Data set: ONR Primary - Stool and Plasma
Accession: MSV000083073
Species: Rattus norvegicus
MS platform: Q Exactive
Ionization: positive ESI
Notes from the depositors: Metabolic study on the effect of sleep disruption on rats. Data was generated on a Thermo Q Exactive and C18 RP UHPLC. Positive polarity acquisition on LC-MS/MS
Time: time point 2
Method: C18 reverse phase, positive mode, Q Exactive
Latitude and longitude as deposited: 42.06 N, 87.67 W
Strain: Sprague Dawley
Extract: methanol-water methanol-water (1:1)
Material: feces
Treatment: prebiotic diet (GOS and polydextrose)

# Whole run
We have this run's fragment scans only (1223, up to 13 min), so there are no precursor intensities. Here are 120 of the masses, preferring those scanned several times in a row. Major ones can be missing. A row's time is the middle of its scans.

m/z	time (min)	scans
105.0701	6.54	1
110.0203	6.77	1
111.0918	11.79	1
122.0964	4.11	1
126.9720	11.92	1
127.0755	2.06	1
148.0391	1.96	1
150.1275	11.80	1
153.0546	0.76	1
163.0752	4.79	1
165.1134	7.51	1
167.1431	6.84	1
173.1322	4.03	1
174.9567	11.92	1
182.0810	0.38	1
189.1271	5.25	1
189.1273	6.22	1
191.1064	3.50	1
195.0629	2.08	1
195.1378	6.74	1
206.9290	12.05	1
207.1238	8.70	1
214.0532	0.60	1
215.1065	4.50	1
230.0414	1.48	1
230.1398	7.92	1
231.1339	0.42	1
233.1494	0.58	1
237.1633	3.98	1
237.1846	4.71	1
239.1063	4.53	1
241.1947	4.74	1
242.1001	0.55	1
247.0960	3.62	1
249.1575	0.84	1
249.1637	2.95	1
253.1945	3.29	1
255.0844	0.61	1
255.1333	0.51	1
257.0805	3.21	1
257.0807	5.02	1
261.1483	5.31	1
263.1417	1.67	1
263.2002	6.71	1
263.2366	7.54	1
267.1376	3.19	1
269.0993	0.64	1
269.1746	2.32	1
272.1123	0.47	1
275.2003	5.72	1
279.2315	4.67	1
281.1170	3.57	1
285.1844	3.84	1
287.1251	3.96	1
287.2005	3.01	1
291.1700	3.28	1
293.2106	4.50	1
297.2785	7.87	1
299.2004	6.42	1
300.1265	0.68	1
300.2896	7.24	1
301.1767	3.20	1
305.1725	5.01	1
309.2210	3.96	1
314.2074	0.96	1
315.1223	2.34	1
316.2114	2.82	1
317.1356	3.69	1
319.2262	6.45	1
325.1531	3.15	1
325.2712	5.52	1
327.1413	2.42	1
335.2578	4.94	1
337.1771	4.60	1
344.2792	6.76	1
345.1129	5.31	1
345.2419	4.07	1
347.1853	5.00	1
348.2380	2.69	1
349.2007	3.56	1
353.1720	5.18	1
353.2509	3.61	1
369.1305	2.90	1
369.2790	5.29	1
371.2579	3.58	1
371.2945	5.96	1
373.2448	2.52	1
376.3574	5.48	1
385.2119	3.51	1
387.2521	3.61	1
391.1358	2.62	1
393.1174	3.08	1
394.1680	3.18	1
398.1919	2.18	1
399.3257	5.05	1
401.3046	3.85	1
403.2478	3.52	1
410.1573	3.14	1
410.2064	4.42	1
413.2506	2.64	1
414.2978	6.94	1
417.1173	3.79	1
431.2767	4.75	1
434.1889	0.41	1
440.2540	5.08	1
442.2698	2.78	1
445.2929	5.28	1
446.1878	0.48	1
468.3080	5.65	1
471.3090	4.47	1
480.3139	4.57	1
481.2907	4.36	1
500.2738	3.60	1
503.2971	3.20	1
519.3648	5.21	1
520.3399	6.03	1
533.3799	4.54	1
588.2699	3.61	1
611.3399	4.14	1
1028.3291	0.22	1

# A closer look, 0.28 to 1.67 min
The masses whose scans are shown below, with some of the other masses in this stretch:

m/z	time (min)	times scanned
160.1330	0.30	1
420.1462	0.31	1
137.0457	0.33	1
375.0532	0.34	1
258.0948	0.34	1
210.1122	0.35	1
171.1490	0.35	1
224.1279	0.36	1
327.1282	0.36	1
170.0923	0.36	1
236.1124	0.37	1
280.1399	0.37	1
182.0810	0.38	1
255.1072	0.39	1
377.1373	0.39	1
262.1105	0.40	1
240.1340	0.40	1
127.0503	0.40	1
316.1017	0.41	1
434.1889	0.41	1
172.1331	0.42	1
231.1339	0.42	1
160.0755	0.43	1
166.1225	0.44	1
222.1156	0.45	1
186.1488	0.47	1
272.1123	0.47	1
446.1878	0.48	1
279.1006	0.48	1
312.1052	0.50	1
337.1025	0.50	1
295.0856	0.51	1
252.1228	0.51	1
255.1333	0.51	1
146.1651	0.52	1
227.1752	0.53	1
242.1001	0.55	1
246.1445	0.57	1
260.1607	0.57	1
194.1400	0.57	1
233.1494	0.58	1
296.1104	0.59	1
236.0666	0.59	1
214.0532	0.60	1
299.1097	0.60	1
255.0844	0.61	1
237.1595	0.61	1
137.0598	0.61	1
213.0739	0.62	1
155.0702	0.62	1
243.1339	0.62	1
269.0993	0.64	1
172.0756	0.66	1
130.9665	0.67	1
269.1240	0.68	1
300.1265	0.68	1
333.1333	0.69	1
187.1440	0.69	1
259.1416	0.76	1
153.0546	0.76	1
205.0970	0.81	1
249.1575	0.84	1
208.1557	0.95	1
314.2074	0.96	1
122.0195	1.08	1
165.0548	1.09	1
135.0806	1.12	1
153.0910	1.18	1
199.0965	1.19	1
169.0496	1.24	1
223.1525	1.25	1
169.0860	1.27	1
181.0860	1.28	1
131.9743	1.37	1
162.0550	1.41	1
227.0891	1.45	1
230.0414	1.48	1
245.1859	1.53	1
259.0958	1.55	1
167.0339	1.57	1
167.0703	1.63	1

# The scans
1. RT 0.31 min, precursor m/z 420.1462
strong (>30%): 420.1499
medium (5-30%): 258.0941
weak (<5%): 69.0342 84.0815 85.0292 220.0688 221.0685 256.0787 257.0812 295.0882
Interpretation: Likely formula C15H27NO11 ([M+Na]+, ion C15H27NNaO11+). This scan alone may not settle the call. Confidence 0.73.
Peaks:
  m/z 69.0342 C4H5O+
  m/z 84.0815 C5H10N+
  m/z 85.0292 C4H5O2+
  m/z 221.0685 C11H11NO4+•
  m/z 256.0787 C9H15NNaO6+ (loss of C6H12O5)
  m/z 258.0941 C9H17NNaO6+ (loss of C6H10O5)
  m/z 420.1499 C15H27NNaO11+ (precursor)

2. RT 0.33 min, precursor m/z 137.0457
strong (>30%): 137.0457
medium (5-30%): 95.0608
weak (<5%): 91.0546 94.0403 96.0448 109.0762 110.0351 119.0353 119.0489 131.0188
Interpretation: Ion formula C5H5N4O+; adduct and structure open.

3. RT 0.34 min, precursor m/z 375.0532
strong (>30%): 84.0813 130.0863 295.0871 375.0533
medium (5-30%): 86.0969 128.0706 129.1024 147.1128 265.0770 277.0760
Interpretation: Precursor loses HPO3 to 295.0871, H3PO4 to 277.0760. By mass alone: 147.1128 C6H15N2O2+, 130.0863 C6H12NO2+, 129.1024 C6H13N2O+, 128.0706 C6H10NO2+, 86.0969 C5H12N+, 84.0813 C5H10N+. Commonly read as 84.0813 (lysine or pipecolate immonium), though other structures fit. No confident formula. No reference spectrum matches.

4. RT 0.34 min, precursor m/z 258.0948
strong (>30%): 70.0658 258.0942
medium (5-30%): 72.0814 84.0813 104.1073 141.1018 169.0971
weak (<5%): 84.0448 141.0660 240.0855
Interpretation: Ion formula C9H17NNaO6+; adduct and structure open. This ion alone may not settle the call. Confidence 0.94.
Peaks:
  m/z 70.0658 C4H8N+ (loss of C5H9NaO6)
  m/z 72.0814 C4H10N+ (loss of C5H7NaO6)
  m/z 84.0448 C4H6NO+ (loss of C5H11NaO5)
  m/z 84.0813 C5H10N+ (loss of C4H7NaO6)
  m/z 104.1073 C5H14NO+ (loss of C4H3NaO5)
  m/z 258.0942 C9H17NNaO6+ (precursor)

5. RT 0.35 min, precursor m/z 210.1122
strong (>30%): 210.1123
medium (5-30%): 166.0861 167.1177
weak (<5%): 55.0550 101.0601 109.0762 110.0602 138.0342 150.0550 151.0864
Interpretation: Best ion formula, uncertain: C11H16NO3+.

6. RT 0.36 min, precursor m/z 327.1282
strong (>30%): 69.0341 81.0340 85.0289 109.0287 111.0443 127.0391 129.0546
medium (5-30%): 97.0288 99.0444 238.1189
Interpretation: By mass alone: 129.0546 C6H9O3+, 127.0391 C6H7O3+, 111.0443 C6H7O2+, 109.0287 C6H5O2+, 99.0444 C5H7O2+, 97.0288 C5H5O2+, 85.0289 C4H5O2+, 81.0340 C5H5O+, 69.0341 C4H5O+. No confident formula. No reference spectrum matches.

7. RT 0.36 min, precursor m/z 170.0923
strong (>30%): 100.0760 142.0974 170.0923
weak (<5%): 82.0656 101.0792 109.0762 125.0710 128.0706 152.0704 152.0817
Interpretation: Ion formula C7H12N3O2+; adduct and structure open. Possibly formed in the source. Confidence 1.00.
Peaks:
  m/z 100.0760 C5H10NO+ (loss of C2H2N2O)
  m/z 128.0706 C6H10NO2+ (loss of CH2N2)
  m/z 142.0974 C6H12N3O+ (loss of CO)
  m/z 170.0923 C7H12N3O2+ (precursor)

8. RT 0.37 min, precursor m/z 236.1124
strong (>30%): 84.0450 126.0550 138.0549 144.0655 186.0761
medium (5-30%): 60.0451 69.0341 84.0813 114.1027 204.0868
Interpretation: Likely Methyl 2-acetamido-2-deoxy-glucopyranoside, COC1OC(CO)C(O)C(O)C1NC(C)=O or a close isomer (C9H17NO6, [M+H]+). Confidence 0.81. Class: Organooxygen compounds.
Candidates for C9H17NO6 [M+H]+, with the chance of each:
  Methyl 2-acetamido-2-deoxy-glucopyranoside, COC1OC(CO)C(O)C(O)C1NC(C)=O (0.28)
  COC1OC(CO)C(O)C(NC(C)=O)C1O (0.04)
  COC1OC(C(O)CO)C(O)C1NC(C)=O (0.03)
  something else (0.65)
Peaks:
  m/z 60.0451 C2H6NO+ (loss of C7H12O5)
  m/z 69.0341 C4H5O+ (loss of C5H13NO5)
  m/z 84.0450 C4H6NO+ (loss of C5H12O5)
  m/z 84.0813 C5H10N+ (loss of C4H8O6)
  m/z 126.0550 C6H8NO2+
  m/z 138.0549 C7H8NO2+
  m/z 144.0655 C6H10NO3+ (loss of C3H8O3)
  m/z 186.0761 C8H12NO4+
  m/z 204.0868 C8H14NO5+ (loss of CH4O)

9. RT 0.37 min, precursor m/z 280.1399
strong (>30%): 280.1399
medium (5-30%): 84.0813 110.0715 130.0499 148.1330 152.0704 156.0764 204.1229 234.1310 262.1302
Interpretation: Best ion formula, uncertain: C11H22NO7+. Confidence 0.54.
Peaks:
  m/z 84.0813 C5H10N+ (loss of C6H12O7)
  m/z 130.0499 C5H8NO3+ (loss of C6H14O4)
  m/z 148.1330 C7H18NO2+ (loss of C4H4O5)
  m/z 152.0704 C8H10NO2+
  m/z 204.1229 C9H18NO4+ (loss of C2H4O3)
  m/z 280.1399 C11H22NO7+ (precursor)

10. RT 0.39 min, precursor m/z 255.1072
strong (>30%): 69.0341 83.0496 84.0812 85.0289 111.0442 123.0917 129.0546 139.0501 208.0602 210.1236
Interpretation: By mass alone: 139.0501 C6H7N2O2+, 123.0917 C7H11N2+, 85.0289 C4H5O2+, 83.0496 C5H7O+, 69.0341 C4H5O+. No confident formula. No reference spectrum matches.

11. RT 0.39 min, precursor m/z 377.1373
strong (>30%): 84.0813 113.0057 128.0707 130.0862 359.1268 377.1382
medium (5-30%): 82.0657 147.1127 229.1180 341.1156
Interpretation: Precursor loses H2O to 359.1268, 2 H2O to 341.1156. Candidate ion formulas, none certain: C15H25N2O7S+ 0.76; C18H22ClN4O3+ 0.18. The first would be C15H24N2O7S as [M+H]+. If C15H25N2O7S+: assigned product ions: 359.1268 C15H23N2O6S+, 341.1156 C15H21N2O5S+, 229.1180 C10H17N2O4+, 147.1127 C6H15N2O2+, 130.0862 C6H12NO2+, 128.0707 C6H10NO2+, 113.0057 C5H5OS+, 84.0813 C5H10N+, 82.0657 C5H8N+. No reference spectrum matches.

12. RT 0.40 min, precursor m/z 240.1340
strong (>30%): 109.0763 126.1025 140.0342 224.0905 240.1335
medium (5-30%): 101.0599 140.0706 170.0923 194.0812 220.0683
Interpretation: Likely formula C11H17N3O3 ([M+H]+, ion C11H18N3O3+). Confidence 0.97. Class: Carboxylic acids and derivatives.
Candidates for C11H17N3O3 [M+H]+, with the chance of each:
  CCCC(=O)NC(Cc1cncn1C)C(=O)O (in silico) (0.21)
  something else (0.79)
Peaks:
  m/z 101.0599 C5H9O2+ (loss of C6H9N3O)
  m/z 109.0763 C6H9N2+ (loss of C5H9NO3)
  m/z 126.1025 C6H12N3+ (loss of C5H6O3)
  m/z 140.0342 C6H6NO3+ (loss of C5H12N2)
  m/z 140.0706 C7H10NO2+ (loss of C4H8N2O)
  m/z 170.0923 C7H12N3O2+ (loss of C4H6O)
  m/z 194.0812 C10H12NO3+ (loss of CH6N2)
  m/z 240.1335 C11H18N3O3+ (precursor)

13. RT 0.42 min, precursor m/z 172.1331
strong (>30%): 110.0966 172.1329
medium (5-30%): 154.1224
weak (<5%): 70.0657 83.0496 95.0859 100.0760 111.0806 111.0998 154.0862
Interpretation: Ion formula C9H18NO2+; adduct and structure open. Confidence 1.00.
Peaks:
  m/z 83.0496 C5H7O+ (loss of C4H11NO)
  m/z 95.0859 C7H11+ (loss of C2H7NO2)
  m/z 100.0760 C5H10NO+ (loss of C4H8O)
  m/z 110.0966 C7H12N+ (loss of C2H6O2)
  m/z 111.0806 C7H11O+ (loss of C2H7NO)
  m/z 154.1224 C9H16NO+ (loss of H2O)
  m/z 172.1329 C9H18NO2+ (precursor)

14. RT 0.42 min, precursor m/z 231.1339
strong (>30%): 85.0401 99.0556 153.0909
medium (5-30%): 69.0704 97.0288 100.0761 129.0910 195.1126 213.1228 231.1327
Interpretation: Likely formula C10H18N2O4 ([M+H]+, ion C10H19N2O4+). Confidence 0.94.
Peaks:
  m/z 69.0704 C5H9+ (loss of C5H10N2O4)
  m/z 85.0401 C3H5N2O+ (loss of C7H14O3)
  m/z 97.0288 C5H5O2+ (loss of C5H14N2O2)
  m/z 99.0556 C4H7N2O+ (loss of C6H12O3)
  m/z 100.0761 C5H10NO+ (loss of C5H9NO3)
  m/z 129.0910 C7H13O2+ (loss of C3H6N2O2)
  m/z 153.0909 C9H13O2+ (loss of CH6N2O2)
  m/z 195.1126 C10H15N2O2+ (loss of 2 H2O)
  m/z 213.1228 C10H17N2O3+ (loss of H2O)
  m/z 231.1327 C10H19N2O4+ (precursor)

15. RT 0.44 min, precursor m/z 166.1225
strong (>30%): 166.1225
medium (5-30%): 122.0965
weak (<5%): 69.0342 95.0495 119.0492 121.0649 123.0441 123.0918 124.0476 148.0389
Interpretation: Ion formula C10H16NO+; adduct and structure open. Confidence 0.99.
Peaks:
  m/z 69.0342 C4H5O+ (loss of C6H11N)
  m/z 95.0495 C6H7O+ (loss of C4H9N)
  m/z 121.0649 C8H9O+ (loss of C2H7N)
  m/z 122.0965 C8H12N+ (loss of C2H4O)
  m/z 166.1225 C10H16NO+ (precursor)

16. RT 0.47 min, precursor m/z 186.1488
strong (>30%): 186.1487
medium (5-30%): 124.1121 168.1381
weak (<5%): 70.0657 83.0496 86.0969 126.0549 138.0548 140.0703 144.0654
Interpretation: Ion formula C10H20NO2+; adduct and structure open. Confidence 0.99.
Peaks:
  m/z 70.0657 C4H8N+ (loss of C6H12O2)
  m/z 83.0496 C5H7O+ (loss of C5H13NO)
  m/z 86.0969 C5H12N+ (loss of C5H8O2)
  m/z 124.1121 C8H14N+ (loss of C2H6O2)
  m/z 168.1381 C10H18NO+ (loss of H2O)
  m/z 186.1487 C10H20NO2+ (precursor)

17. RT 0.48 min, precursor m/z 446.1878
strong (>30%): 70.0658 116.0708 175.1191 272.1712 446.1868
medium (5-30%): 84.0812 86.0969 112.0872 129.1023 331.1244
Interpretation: Likely formula C17H27N5O9 ([M+H]+, ion C17H28N5O9+). Confidence 0.93. Class: Carboxylic acids and derivatives.
Peaks:
  m/z 70.0658 C4H8N+
  m/z 84.0812 C5H10N+
  m/z 86.0969 C5H12N+
  m/z 112.0872 C5H10N3+
  m/z 116.0708 C5H10NO2+
  m/z 129.1023 C6H13N2O+
  m/z 175.1191 C6H15N4O2+
  m/z 272.1712 C11H22N5O3+ (loss of C6H6O6)
  m/z 331.1244 C12H19N4O7+ (loss of C5H9NO2)
  m/z 446.1868 C17H28N5O9+ (precursor)

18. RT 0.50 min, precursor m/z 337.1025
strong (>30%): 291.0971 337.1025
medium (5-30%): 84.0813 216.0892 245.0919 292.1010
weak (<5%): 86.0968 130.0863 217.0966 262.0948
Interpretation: Best ion formula, uncertain: C15H17N2O7+. Confidence 0.66.
Peaks:
  m/z 84.0813 C5H10N+
  m/z 216.0892 C12H12N2O2+•
  m/z 245.0919 C13H13N2O3+ (loss of C2H4O4)
  m/z 291.0971 C14H15N2O5+ (loss of CH2O2)
  m/z 337.1025 C15H17N2O7+ (precursor)

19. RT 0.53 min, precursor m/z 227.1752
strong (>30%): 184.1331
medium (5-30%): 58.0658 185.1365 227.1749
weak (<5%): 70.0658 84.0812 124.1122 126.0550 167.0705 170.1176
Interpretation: Best ion formula, uncertain: C12H23N2O2+. Confidence 0.70.
Peaks:
  m/z 58.0658 C3H8N+ (loss of C9H15NO2)
  m/z 126.0550 C6H8NO2+ (loss of C6H15N)
  m/z 184.1331 C10H18NO2+ (loss of C2H5N)
  m/z 227.1749 C12H23N2O2+ (precursor)

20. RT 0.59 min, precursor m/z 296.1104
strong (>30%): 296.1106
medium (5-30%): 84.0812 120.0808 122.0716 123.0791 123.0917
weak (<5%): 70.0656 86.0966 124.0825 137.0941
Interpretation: Ion formula C12H19NNaO6+; adduct and structure open. This ion alone may not settle the call. Confidence 0.92.
Peaks:
  m/z 70.0656 C4H8N+
  m/z 84.0812 C5H10N+
  m/z 86.0966 C5H12N+
  m/z 120.0808 C8H10N+ (loss of C4H9NaO6)
  m/z 123.0791 C6H12NaO+ (loss of C6H7NO5)
  m/z 137.0941 C7H14NaO+ (loss of C5H5NO5)
  m/z 296.1106 C12H19NNaO6+ (precursor)

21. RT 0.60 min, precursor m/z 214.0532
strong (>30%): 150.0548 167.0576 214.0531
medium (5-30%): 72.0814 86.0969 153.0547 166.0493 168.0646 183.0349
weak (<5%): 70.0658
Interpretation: Precursor loses CH4S to 166.0493. Candidate ion formulas, none certain: C9H12NO3S+ 0.88. The first would be C9H11NO3S as [M+H]+. If C9H12NO3S+: assigned ions: 166.0493 C8H8NO3+, 153.0547 C8H9O3+, 150.0548 C8H8NO2+, 70.0658 C4H8N+. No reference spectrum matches.

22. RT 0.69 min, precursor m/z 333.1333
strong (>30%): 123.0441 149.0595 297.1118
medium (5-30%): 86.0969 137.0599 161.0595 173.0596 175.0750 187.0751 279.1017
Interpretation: C18H21O6+ fits the precursor's mass; [M+H]+ of C18H20O6. Structure not assigned.
Peaks:
  m/z 123.0441 C7H7O2+
  m/z 137.0599 C8H9O2+ (loss of C10H12O4)
  m/z 149.0595 C9H9O2+ (loss of C9H12O4)
  m/z 161.0595 C10H9O2+ (loss of C8H12O4)
  m/z 173.0596 C11H9O2+ (loss of C7H12O4)
  m/z 175.0750 C11H11O2+ (loss of C7H10O4)
  m/z 187.0751 C12H11O2+ (loss of C6H10O4)
  m/z 279.1017 C18H15O3+ (loss of 3 H2O)
  m/z 297.1118 C18H17O4+ (loss of 2 H2O)

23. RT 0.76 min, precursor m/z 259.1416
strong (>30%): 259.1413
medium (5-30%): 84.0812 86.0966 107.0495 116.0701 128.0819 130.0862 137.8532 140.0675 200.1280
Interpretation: Likely formula C13H20N2O2 ([M+Na]+, ion C13H20N2NaO2+). This ion alone may not settle the call. Confidence 0.91.
Peaks:
  m/z 84.0812 C5H10N+ (loss of C8H10NNaO2)
  m/z 86.0966 C5H12N+ (loss of C8H8NNaO2)
  m/z 107.0495 C7H7O+ (loss of C6H13N2NaO)
  m/z 116.0701 C5H10NO2+ (loss of C8H10NNa)
  m/z 130.0862 C6H12NO2+ (loss of C7H8NNa)
  m/z 140.0675 C5H11NNaO2+ (loss of C8H9N)
  m/z 200.1280 C11H17N2Na+•
  m/z 259.1413 C13H20N2NaO2+ (precursor)

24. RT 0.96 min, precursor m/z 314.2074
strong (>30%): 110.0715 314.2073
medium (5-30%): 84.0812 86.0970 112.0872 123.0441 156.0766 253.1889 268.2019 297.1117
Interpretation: Ion formula C15H28N3O4+; adduct and structure open. Confidence 0.99.
Peaks:
  m/z 84.0812 C5H10N+
  m/z 86.0970 C5H12N+
  m/z 110.0715 C5H8N3+
  m/z 112.0872 C5H10N3+
  m/z 123.0441 C7H7O2+ (loss of C8H21N3O2)
  m/z 156.0766 C6H10N3O2+ (loss of C9H18O2)
  m/z 268.2019 C14H26N3O2+ (loss of CH2O2)
  m/z 314.2073 C15H28N3O4+ (precursor)

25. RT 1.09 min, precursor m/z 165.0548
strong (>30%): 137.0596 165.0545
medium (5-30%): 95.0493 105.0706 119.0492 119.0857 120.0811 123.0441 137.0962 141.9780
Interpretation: Ion formula C9H9O3+; adduct and structure open. Confidence 1.00.
Peaks:
  m/z 95.0493 C6H7O+ (loss of C3H2O2)
  m/z 119.0492 C8H7O+ (loss of CH2O2)
  m/z 123.0441 C7H7O2+ (loss of C2H2O)
  m/z 137.0596 C8H9O2+ (loss of CO)
  m/z 165.0545 C9H9O3+ (precursor)

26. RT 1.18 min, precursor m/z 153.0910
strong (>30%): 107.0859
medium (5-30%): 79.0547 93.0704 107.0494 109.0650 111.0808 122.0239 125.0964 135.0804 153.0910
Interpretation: Ion formula C9H13O2+; adduct and structure open. Confidence 1.00.
Peaks:
  m/z 79.0547 C6H7+ (loss of C3H6O2)
  m/z 93.0704 C7H9+ (loss of C2H4O2)
  m/z 107.0494 C7H7O+ (loss of C2H6O)
  m/z 107.0859 C8H11+ (loss of CH2O2)
  m/z 109.0650 C7H9O+ (loss of C2H4O)
  m/z 111.0808 C7H11O+ (loss of C2H2O)
  m/z 125.0964 C8H13O+ (loss of CO)
  m/z 135.0804 C9H11O+ (loss of H2O)
  m/z 153.0910 C9H13O2+ (precursor)

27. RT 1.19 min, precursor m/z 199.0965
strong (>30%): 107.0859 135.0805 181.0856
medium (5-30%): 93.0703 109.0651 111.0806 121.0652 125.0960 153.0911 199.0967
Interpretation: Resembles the [M+H]+ spectrum of Hydroxyphenyllactic acid (O=C(O)C(O)Cc1ccc(O)cc1, m/z 183.0652); the precursor differs by +CH4. 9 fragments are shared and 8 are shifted. Formula C10H14O4, [M+H]+. The formula is firmer than the structure.
Peaks:
  m/z 93.0703 C7H9+ (loss of C3H6O4)
  m/z 107.0859 C8H11+ (loss of C2H4O4)
  m/z 109.0651 C7H9O+ (loss of C3H6O3)
  m/z 111.0806 C7H11O+ (loss of C3H4O3)
  m/z 121.0652 C8H9O+ (loss of C2H6O3)
  m/z 125.0960 C8H13O+ (loss of C2H2O3)
  m/z 135.0805 C9H11O+ (loss of CH2O2 + H2O)
  m/z 153.0911 C9H13O2+ (loss of CH2O2)
  m/z 181.0856 C10H13O3+ (loss of H2O)
  m/z 199.0967 C10H15O4+ (precursor)

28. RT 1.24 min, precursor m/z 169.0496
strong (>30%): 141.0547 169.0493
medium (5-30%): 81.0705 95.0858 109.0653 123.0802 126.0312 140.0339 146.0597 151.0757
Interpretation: Best ion formula, uncertain: C8H9O4+. Confidence 0.76.
Peaks:
  m/z 81.0705 C6H9+ (loss of C2O4)
  m/z 126.0312 C6H6O3+•
  m/z 141.0547 C7H9O3+ (loss of CO)
  m/z 169.0493 C8H9O4+ (precursor)

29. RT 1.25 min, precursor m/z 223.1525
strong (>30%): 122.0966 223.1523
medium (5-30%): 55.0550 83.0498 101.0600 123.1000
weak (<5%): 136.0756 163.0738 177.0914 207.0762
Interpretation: Ion formula C13H20NO2+; adduct and structure open. What was isolated is the M+1 isotope of that ion. Confidence 0.96.

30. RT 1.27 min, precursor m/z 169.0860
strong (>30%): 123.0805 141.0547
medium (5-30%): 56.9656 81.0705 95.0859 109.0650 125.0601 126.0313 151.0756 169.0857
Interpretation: Ion formula C9H13O3+; adduct and structure open. Confidence 1.00.
Peaks:
  m/z 81.0705 C6H9+ (loss of C3H4O3)
  m/z 95.0859 C7H11+ (loss of C2H2O3)
  m/z 109.0650 C7H9O+ (loss of C2H4O2)
  m/z 123.0805 C8H11O+ (loss of CH2O2)
  m/z 125.0601 C7H9O2+ (loss of C2H4O)
  m/z 126.0313 C6H6O3+•
  m/z 141.0547 C7H9O3+ (loss of C2H4)
  m/z 151.0756 C9H11O2+ (loss of H2O)
  m/z 169.0857 C9H13O3+ (precursor)

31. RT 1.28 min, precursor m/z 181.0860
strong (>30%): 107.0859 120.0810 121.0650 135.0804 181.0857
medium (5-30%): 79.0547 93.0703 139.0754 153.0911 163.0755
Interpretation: Precursor loses CO to 153.0911, CH2O2 to 135.0804, C2H4O2 to 121.0650, C2H2O3 to 107.0859. By mass alone: 135.0804 C9H11O+, 121.0650 C8H9O+, 120.0810 C8H10N+, 107.0859 C8H11+, 93.0703 C7H9+, 79.0547 C6H7+. Commonly read as 120.0810 (phenylalanine immonium), though other structures fit. No confident formula. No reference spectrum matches.

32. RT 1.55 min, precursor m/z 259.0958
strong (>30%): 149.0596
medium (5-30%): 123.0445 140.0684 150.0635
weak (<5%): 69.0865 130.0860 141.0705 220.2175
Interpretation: [M+H]+ of C15H14O4; a weak lead is Demethylvestitol, Oc1ccc(C2COc3cc(O)ccc3C2)c(O)c1 or something close to it. Confidence 0.60.
Candidates for C15H14O4 [M+H]+, with the chance of each:
  Demethylvestitol, Oc1ccc(C2COc3cc(O)ccc3C2)c(O)c1 (0.23)
  3'-Hydroxyequol, Oc1ccc2c(c1)OCC(c1ccc(O)c(O)c1)C2 (0.04)
  something else (0.73)
Peaks:
  m/z 123.0445 C7H7O2+ (loss of C8H8O2)
  m/z 141.0705 C11H9+ (loss of C4H6O4)
  m/z 149.0596 C9H9O2+ (loss of C6H6O2)

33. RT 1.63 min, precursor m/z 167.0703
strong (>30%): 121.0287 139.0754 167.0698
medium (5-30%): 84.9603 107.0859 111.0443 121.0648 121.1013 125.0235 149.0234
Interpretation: Formula only (level 4): ion C9H11O3+; adduct uncertain.
Peaks:
  m/z 111.0443 C6H7O2+ (loss of C3H4O)
  m/z 121.0287 C7H5O2+ (loss of C2H6O)
  m/z 121.0648 C8H9O+ (loss of CH2O2)
  m/z 125.0235 C6H5O3+ (loss of C3H6)
  m/z 139.0754 C8H11O2+ (loss of CO)
  m/z 167.0698 C9H11O3+ (precursor)

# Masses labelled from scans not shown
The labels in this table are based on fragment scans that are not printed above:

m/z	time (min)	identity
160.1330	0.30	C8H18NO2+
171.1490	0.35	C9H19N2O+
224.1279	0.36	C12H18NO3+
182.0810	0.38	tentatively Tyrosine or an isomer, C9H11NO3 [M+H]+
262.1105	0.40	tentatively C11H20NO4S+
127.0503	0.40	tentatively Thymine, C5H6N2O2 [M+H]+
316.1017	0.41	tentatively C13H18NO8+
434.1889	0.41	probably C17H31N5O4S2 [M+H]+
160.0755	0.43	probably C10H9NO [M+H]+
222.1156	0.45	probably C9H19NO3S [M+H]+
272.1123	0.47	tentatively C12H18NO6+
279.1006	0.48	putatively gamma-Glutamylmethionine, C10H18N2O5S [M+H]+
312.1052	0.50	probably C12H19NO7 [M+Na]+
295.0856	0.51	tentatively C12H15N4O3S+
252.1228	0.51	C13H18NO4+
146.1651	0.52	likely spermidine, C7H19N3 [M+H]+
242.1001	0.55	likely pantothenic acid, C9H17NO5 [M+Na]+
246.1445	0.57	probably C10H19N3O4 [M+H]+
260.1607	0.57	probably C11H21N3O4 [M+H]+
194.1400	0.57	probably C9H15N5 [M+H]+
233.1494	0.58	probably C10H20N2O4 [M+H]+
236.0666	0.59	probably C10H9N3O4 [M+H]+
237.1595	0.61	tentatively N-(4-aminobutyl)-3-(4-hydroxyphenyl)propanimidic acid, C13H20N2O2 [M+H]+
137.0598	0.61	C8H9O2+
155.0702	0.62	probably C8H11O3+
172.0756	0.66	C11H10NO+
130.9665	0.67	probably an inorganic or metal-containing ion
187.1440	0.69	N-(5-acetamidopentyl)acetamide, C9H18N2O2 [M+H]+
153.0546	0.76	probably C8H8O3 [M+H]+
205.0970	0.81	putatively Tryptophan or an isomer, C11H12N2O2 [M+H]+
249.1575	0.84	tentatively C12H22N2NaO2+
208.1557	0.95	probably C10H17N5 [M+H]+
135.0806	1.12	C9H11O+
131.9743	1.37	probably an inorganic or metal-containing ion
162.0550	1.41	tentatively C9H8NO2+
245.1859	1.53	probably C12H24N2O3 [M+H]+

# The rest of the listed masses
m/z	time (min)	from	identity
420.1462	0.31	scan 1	probably C15H27NO11 [M+Na]+
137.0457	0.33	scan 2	probably C5H5N4O+
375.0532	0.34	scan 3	unlabelled
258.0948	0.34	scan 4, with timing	probably [M+Na]+ of the molecule that gives 236.1124 (likely Methyl 2-acetamido-2-deoxy-glucopyranoside or an isomer)
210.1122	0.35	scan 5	tentatively C11H16NO3+
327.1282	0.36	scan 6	unlabelled
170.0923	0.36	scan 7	C7H12N3O2+
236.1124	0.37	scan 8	likely Methyl 2-acetamido-2-deoxy-glucopyranoside or an isomer, C9H17NO6 [M+H]+
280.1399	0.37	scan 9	tentatively C11H22NO7+
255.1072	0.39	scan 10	unlabelled
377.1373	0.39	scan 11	unlabelled
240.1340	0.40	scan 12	probably C11H17N3O3 [M+H]+
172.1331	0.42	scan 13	C9H18NO2+
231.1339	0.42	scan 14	probably C10H18N2O4 [M+H]+
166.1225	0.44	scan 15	C10H16NO+
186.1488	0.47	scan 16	C10H20NO2+
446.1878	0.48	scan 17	probably C17H27N5O9 [M+H]+
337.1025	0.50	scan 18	tentatively C15H17N2O7+
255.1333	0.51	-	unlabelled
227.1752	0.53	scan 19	tentatively C12H23N2O2+
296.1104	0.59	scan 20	probably C12H19NNaO6+
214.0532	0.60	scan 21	unlabelled
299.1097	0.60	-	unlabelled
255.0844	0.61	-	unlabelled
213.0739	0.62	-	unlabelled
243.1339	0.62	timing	probably [M+H-NH3]+ of the molecule that gives 260.1607 (C11H21N3O4)
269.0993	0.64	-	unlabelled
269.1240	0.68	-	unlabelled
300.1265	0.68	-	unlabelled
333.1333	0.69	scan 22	probably C18H20O6 [M+H]+
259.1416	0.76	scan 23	probably C13H20N2O2 [M+Na]+
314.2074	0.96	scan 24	C15H28N3O4+
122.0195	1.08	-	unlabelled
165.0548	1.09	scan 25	C9H9O3+
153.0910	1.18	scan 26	C9H13O2+
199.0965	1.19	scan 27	probably C10H14O4 [M+H]+
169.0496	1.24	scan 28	tentatively C8H9O4+
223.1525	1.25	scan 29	perhaps an isotope peak of C13H20NO2+
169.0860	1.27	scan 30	C9H13O3+
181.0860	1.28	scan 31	unlabelled
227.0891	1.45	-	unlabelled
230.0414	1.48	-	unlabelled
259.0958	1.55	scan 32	tentatively Demethylvestitol or an isomer, C15H14O4 [M+H]+
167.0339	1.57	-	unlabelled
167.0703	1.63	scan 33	C9H11O3+

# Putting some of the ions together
- At 0.37 min, 2 masses probably come from one molecule, likely Methyl 2-acetamido-2-deoxy-glucopyranoside or an isomer (C9H17NO6): 236.1124 [M+H]+ and 258.0948 [M+Na]+.
- At 0.57 min, 2 masses probably come from one molecule, C11H21N3O4: 260.1607 [M+H]+ and 243.1339 [M+H-NH3]+.